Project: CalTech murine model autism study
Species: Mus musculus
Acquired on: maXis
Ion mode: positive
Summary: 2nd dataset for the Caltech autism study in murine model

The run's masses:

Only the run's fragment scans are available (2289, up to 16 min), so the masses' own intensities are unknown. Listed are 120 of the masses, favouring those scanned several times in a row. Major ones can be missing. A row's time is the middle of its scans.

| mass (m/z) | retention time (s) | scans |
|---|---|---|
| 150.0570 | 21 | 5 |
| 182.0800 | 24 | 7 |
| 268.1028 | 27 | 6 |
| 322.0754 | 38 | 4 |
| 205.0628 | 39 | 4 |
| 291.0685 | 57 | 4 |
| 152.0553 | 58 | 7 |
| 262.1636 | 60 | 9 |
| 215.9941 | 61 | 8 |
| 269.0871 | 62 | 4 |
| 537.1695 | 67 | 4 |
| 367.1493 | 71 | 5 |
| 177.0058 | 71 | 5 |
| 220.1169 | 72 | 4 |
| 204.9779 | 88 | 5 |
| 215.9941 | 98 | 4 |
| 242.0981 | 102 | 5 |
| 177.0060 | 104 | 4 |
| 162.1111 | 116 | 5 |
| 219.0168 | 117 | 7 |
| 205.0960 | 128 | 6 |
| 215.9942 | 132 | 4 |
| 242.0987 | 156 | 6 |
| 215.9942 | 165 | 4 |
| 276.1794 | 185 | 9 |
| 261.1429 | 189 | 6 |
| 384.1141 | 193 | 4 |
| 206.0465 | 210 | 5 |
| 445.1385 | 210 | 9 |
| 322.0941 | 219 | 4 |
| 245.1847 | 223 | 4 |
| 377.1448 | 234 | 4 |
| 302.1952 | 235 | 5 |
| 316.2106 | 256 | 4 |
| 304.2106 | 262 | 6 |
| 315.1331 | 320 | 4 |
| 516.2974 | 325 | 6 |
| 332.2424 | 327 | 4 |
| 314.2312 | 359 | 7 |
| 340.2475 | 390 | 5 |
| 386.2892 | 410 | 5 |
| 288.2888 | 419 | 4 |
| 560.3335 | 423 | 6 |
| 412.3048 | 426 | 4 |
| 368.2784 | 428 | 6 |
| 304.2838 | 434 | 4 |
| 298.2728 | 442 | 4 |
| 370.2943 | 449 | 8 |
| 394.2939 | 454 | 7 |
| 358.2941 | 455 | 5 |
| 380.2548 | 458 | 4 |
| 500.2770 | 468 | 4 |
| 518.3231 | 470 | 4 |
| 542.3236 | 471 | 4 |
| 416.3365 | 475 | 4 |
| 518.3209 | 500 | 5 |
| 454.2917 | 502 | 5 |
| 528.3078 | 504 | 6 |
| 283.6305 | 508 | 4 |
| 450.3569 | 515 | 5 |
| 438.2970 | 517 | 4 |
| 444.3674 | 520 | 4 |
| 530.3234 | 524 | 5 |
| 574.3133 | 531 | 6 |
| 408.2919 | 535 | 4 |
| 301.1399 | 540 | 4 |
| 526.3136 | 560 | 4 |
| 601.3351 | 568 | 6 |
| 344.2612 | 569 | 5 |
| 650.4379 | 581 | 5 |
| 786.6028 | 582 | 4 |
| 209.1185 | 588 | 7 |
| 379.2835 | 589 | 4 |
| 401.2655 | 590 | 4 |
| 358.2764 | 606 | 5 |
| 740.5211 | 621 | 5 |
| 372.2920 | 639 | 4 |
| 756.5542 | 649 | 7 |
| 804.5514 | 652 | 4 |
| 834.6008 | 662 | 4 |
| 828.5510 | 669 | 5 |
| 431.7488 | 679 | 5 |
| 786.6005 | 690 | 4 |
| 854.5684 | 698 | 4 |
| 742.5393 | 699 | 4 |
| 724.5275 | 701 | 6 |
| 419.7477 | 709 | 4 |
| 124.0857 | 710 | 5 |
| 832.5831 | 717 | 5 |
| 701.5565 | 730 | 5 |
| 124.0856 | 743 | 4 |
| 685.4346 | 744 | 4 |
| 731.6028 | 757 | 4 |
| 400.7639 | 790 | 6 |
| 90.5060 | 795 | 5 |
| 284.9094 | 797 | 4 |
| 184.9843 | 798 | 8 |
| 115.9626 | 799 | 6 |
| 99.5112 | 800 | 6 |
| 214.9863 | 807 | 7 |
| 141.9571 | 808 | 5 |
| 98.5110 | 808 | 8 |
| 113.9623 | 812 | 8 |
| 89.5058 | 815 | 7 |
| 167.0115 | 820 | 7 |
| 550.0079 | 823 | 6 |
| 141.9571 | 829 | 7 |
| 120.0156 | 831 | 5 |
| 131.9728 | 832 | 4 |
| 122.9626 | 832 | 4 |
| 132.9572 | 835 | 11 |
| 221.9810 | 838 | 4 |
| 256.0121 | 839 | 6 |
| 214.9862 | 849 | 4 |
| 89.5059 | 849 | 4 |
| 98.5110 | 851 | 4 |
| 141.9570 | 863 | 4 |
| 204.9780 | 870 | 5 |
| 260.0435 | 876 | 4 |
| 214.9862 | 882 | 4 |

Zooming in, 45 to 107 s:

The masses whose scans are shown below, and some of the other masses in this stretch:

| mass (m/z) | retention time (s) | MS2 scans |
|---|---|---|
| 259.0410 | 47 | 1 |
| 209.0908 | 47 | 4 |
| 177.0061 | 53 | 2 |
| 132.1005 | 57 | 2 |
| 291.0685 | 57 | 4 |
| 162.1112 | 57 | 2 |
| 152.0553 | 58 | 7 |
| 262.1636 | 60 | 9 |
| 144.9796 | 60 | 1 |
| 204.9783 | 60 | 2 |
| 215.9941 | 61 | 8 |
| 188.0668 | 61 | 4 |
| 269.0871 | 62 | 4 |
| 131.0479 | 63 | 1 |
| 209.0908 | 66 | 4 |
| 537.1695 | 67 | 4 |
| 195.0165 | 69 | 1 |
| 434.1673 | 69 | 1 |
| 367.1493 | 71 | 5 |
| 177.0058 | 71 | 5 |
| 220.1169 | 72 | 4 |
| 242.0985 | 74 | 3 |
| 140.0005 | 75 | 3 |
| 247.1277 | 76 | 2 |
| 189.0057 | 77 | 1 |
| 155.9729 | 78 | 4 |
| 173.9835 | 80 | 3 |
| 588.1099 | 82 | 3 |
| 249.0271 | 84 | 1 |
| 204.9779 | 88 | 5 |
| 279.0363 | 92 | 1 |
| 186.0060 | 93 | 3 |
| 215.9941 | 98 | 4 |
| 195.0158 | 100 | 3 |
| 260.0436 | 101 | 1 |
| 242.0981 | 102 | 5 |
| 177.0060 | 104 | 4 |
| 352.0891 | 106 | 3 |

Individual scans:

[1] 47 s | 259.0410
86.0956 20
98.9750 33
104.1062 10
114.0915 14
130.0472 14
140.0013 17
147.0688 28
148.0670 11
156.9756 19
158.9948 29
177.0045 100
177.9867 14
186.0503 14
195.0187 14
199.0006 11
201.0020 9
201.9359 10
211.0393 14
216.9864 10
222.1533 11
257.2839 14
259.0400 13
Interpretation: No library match. No formula scored well.

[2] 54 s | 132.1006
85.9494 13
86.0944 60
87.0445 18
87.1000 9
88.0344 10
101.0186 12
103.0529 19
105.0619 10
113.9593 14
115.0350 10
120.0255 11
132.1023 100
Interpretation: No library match. No formula scored well. Losses from the precursor: CH2O2 to 86.0944.

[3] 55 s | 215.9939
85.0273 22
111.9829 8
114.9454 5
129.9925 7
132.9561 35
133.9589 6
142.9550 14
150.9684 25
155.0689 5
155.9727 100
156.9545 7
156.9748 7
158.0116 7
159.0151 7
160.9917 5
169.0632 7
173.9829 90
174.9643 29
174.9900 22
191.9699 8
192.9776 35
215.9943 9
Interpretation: Reads as inorganic or metal-containing ion. Confidence 0.80.

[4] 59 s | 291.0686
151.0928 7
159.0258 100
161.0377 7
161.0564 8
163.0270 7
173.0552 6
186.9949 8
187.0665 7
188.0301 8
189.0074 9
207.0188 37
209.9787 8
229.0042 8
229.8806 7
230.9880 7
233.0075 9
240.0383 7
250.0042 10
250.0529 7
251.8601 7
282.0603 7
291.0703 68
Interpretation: [M+Na]+ of C10H12N4O5, probably Inosine, O=c1nc[nH]c2c1ncn2C1OC(CO)C(O)C1O. This ion alone may not settle the call. Confidence 0.84.
Fragment ions:
161.0564 = C8H10NaO2+
291.0703 = precursor

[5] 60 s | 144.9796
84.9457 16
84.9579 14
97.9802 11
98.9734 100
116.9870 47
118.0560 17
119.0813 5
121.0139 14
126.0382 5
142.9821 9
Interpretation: Reads as inorganic or metal-containing ion. Confidence 0.80.

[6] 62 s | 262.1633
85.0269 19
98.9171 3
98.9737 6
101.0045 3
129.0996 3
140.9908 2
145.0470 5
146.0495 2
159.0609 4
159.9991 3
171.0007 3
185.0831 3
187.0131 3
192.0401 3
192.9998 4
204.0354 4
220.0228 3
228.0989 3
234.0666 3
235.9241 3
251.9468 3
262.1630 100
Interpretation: Best ion formula, uncertain: C12H24NO5+. A better scan would help confirm this.

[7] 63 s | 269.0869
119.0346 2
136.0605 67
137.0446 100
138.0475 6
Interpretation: Appears at about the same time as scan 4, and the two masses fit one molecule, C10H12N4O5, as [M+Na]+ there and [M+H]+ here. C10H12N4O5, seen as [M+H]+; assigned to Inosine, O=c1nc[nH]c2c1ncn2C1OC(CO)C(O)C1O. Confidence 0.91.
Ranked candidates for C10H12N4O5 [M+H]+:
Inosine, O=c1nc[nH]c2c1ncn2C1OC(CO)C(O)C1O, p=0.91
something else, p=0.09
Fragment ions:
136.0605 = C4H10NO4+
137.0446 = C5H5N4O+ (piece *n1cnc2c(=O)nc[nH]c21)

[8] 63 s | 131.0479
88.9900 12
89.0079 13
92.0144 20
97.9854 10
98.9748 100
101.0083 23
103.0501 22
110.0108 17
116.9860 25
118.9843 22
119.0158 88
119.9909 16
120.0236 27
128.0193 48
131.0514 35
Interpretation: Best ion formula, uncertain: C9H7O+. A better scan would help confirm this. Much of the strong signal is not assigned to this ion.

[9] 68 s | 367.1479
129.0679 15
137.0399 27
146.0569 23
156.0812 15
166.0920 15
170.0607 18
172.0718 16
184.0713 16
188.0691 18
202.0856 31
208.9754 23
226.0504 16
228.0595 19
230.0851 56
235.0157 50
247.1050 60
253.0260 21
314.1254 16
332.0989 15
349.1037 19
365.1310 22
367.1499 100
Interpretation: Best ion formula, uncertain: C17H23N2O7+. A better scan would help confirm this.

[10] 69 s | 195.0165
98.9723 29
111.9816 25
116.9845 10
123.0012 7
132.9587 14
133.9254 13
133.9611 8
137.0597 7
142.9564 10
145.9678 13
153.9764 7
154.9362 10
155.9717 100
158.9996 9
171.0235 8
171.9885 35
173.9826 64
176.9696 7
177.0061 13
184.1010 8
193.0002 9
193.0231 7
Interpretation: Reads as inorganic or metal-containing ion. Confidence 0.80.

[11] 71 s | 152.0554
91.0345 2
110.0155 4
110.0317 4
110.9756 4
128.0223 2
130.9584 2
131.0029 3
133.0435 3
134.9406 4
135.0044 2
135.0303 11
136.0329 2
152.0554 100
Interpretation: Best ion formula, uncertain: C5H6N5O+. A better scan would help confirm this.

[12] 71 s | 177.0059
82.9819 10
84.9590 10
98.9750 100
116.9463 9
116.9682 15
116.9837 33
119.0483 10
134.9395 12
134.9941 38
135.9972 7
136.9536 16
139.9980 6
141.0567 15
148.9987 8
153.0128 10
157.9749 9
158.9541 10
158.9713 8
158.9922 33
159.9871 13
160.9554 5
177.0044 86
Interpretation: Reads as inorganic or metal-containing ion. Confidence 0.80.

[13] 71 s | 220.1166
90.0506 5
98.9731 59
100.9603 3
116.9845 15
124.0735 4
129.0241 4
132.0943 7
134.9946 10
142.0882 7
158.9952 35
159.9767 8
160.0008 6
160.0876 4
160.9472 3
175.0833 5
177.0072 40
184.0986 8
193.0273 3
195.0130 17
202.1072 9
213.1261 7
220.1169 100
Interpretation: Best ion formula, uncertain: C9H18NO5+. A better scan would help confirm this. Much of the strong signal is not assigned to this ion.

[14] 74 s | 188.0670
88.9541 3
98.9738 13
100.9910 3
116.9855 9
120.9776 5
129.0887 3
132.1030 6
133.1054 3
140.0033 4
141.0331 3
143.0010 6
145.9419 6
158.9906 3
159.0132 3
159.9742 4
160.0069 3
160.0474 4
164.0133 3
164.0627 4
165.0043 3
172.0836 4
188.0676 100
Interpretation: Best ion formula, uncertain: C9H11NNaO2+. This ion alone may not settle the call.

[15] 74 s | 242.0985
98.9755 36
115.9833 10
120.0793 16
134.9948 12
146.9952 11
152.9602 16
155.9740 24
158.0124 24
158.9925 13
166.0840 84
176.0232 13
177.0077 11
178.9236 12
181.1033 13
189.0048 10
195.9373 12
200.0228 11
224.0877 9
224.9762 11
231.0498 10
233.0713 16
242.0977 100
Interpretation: Ion formula C9H17NNaO5+; adduct and structure open. This ion alone may not settle the call.

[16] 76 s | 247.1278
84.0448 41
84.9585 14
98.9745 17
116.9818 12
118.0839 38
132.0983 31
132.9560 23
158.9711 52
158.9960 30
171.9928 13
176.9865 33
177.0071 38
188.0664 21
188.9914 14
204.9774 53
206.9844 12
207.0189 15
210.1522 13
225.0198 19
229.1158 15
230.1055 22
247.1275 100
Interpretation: Ion formula C10H19N2O5+; adduct and structure open. A better scan would help confirm this. Much of the strong signal is not assigned to this ion.

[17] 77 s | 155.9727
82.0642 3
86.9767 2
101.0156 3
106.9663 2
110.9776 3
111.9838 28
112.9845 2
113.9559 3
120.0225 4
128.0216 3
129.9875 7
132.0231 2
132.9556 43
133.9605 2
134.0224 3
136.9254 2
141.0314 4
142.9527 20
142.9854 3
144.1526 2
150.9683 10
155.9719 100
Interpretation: Reads as inorganic or metal-containing ion. Confidence 0.80.

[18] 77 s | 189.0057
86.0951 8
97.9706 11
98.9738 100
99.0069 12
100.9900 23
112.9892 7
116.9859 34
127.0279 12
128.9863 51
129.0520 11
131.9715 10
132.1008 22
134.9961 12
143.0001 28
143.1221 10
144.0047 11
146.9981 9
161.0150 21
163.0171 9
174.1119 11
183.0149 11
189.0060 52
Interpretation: Best ion formula, uncertain: C6H6ClN2O3+.

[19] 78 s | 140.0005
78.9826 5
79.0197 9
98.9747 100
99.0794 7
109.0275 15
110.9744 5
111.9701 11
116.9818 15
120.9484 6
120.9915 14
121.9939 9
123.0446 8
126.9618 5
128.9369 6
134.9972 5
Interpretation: Reads as inorganic or metal-containing ion. Confidence 0.80.

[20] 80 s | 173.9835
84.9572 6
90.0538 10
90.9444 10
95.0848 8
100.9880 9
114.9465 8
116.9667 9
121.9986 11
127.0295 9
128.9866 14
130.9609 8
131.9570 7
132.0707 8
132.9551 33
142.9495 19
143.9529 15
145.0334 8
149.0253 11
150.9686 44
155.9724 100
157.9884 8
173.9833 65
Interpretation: Reads as inorganic or metal-containing ion. Confidence 0.65.

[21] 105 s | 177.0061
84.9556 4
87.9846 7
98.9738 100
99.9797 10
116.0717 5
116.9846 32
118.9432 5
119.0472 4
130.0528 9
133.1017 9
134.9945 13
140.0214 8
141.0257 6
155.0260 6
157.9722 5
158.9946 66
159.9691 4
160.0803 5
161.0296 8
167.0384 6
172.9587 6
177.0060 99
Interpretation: Reads as inorganic or metal-containing ion. Confidence 0.80.

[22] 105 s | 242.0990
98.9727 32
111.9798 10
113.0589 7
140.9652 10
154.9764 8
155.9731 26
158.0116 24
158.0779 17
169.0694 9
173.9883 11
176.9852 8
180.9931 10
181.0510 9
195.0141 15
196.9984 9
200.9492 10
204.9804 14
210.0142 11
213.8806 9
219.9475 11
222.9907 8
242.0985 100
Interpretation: Best ion formula, uncertain: C9H17NNaO5+. This ion alone may not settle the call. Much of the strong signal is not assigned to this ion.

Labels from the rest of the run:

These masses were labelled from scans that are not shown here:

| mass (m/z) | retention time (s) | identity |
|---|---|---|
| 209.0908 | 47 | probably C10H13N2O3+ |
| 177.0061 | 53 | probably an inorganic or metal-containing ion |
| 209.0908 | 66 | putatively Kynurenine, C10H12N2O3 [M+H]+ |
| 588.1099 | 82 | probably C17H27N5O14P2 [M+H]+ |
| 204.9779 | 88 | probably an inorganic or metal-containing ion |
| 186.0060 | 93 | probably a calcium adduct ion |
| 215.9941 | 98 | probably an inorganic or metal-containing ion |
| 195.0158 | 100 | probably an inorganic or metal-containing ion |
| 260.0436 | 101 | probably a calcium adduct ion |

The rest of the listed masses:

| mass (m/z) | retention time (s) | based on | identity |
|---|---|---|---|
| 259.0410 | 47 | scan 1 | not assigned |
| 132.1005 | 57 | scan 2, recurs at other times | not assigned (perhaps background, or a peak's tail) |
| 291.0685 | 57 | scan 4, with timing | probably [M+Na]+ of the molecule that gives 269.0871 (Inosine) |
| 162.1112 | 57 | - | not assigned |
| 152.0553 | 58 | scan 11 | tentatively C5H6N5O+ |
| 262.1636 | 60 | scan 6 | tentatively C12H24NO5+ |
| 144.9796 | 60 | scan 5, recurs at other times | probably an inorganic or metal-containing ion (perhaps background, or a peak's tail) |
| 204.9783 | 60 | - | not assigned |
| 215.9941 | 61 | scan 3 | probably an inorganic or metal-containing ion |
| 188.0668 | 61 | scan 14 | tentatively C9H11NNaO2+ |
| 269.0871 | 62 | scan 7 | Inosine, C10H12N4O5 [M+H]+ |
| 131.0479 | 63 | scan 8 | tentatively C9H7O+ (the spectrum may be mixed) |
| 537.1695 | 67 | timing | probably [2M+H]+ of the molecule that gives 269.0871 (Inosine) |
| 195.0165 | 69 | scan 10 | probably an inorganic or metal-containing ion |
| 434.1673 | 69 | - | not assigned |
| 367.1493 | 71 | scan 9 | tentatively C17H23N2O7+ |
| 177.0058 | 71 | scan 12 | probably an inorganic or metal-containing ion |
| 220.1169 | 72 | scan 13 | tentatively C9H18NO5+ (the spectrum may be mixed) |
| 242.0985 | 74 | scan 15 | probably C9H17NNaO5+ |
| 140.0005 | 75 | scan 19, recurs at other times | probably an inorganic or metal-containing ion (perhaps background, or a peak's tail) |
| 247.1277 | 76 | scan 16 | probably C10H19N2O5+ (the spectrum may be mixed) |
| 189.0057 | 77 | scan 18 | tentatively C6H6ClN2O3+ |
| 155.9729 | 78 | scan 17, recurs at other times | probably an inorganic or metal-containing ion (perhaps background, or a peak's tail) |
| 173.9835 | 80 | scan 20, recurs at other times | probably an inorganic or metal-containing ion (perhaps background, or a peak's tail) |
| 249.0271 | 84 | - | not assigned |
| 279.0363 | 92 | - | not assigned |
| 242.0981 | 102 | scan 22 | tentatively C9H17NNaO5+ (the spectrum may be mixed) |
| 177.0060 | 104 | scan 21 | probably an inorganic or metal-containing ion |
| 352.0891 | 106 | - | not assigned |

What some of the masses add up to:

- At 62 s, 3 masses probably come from one molecule, Inosine (C10H12N4O5): 269.0871 [M+H]+, 291.0685 [M+Na]+ and 537.1695 [2M+H]+.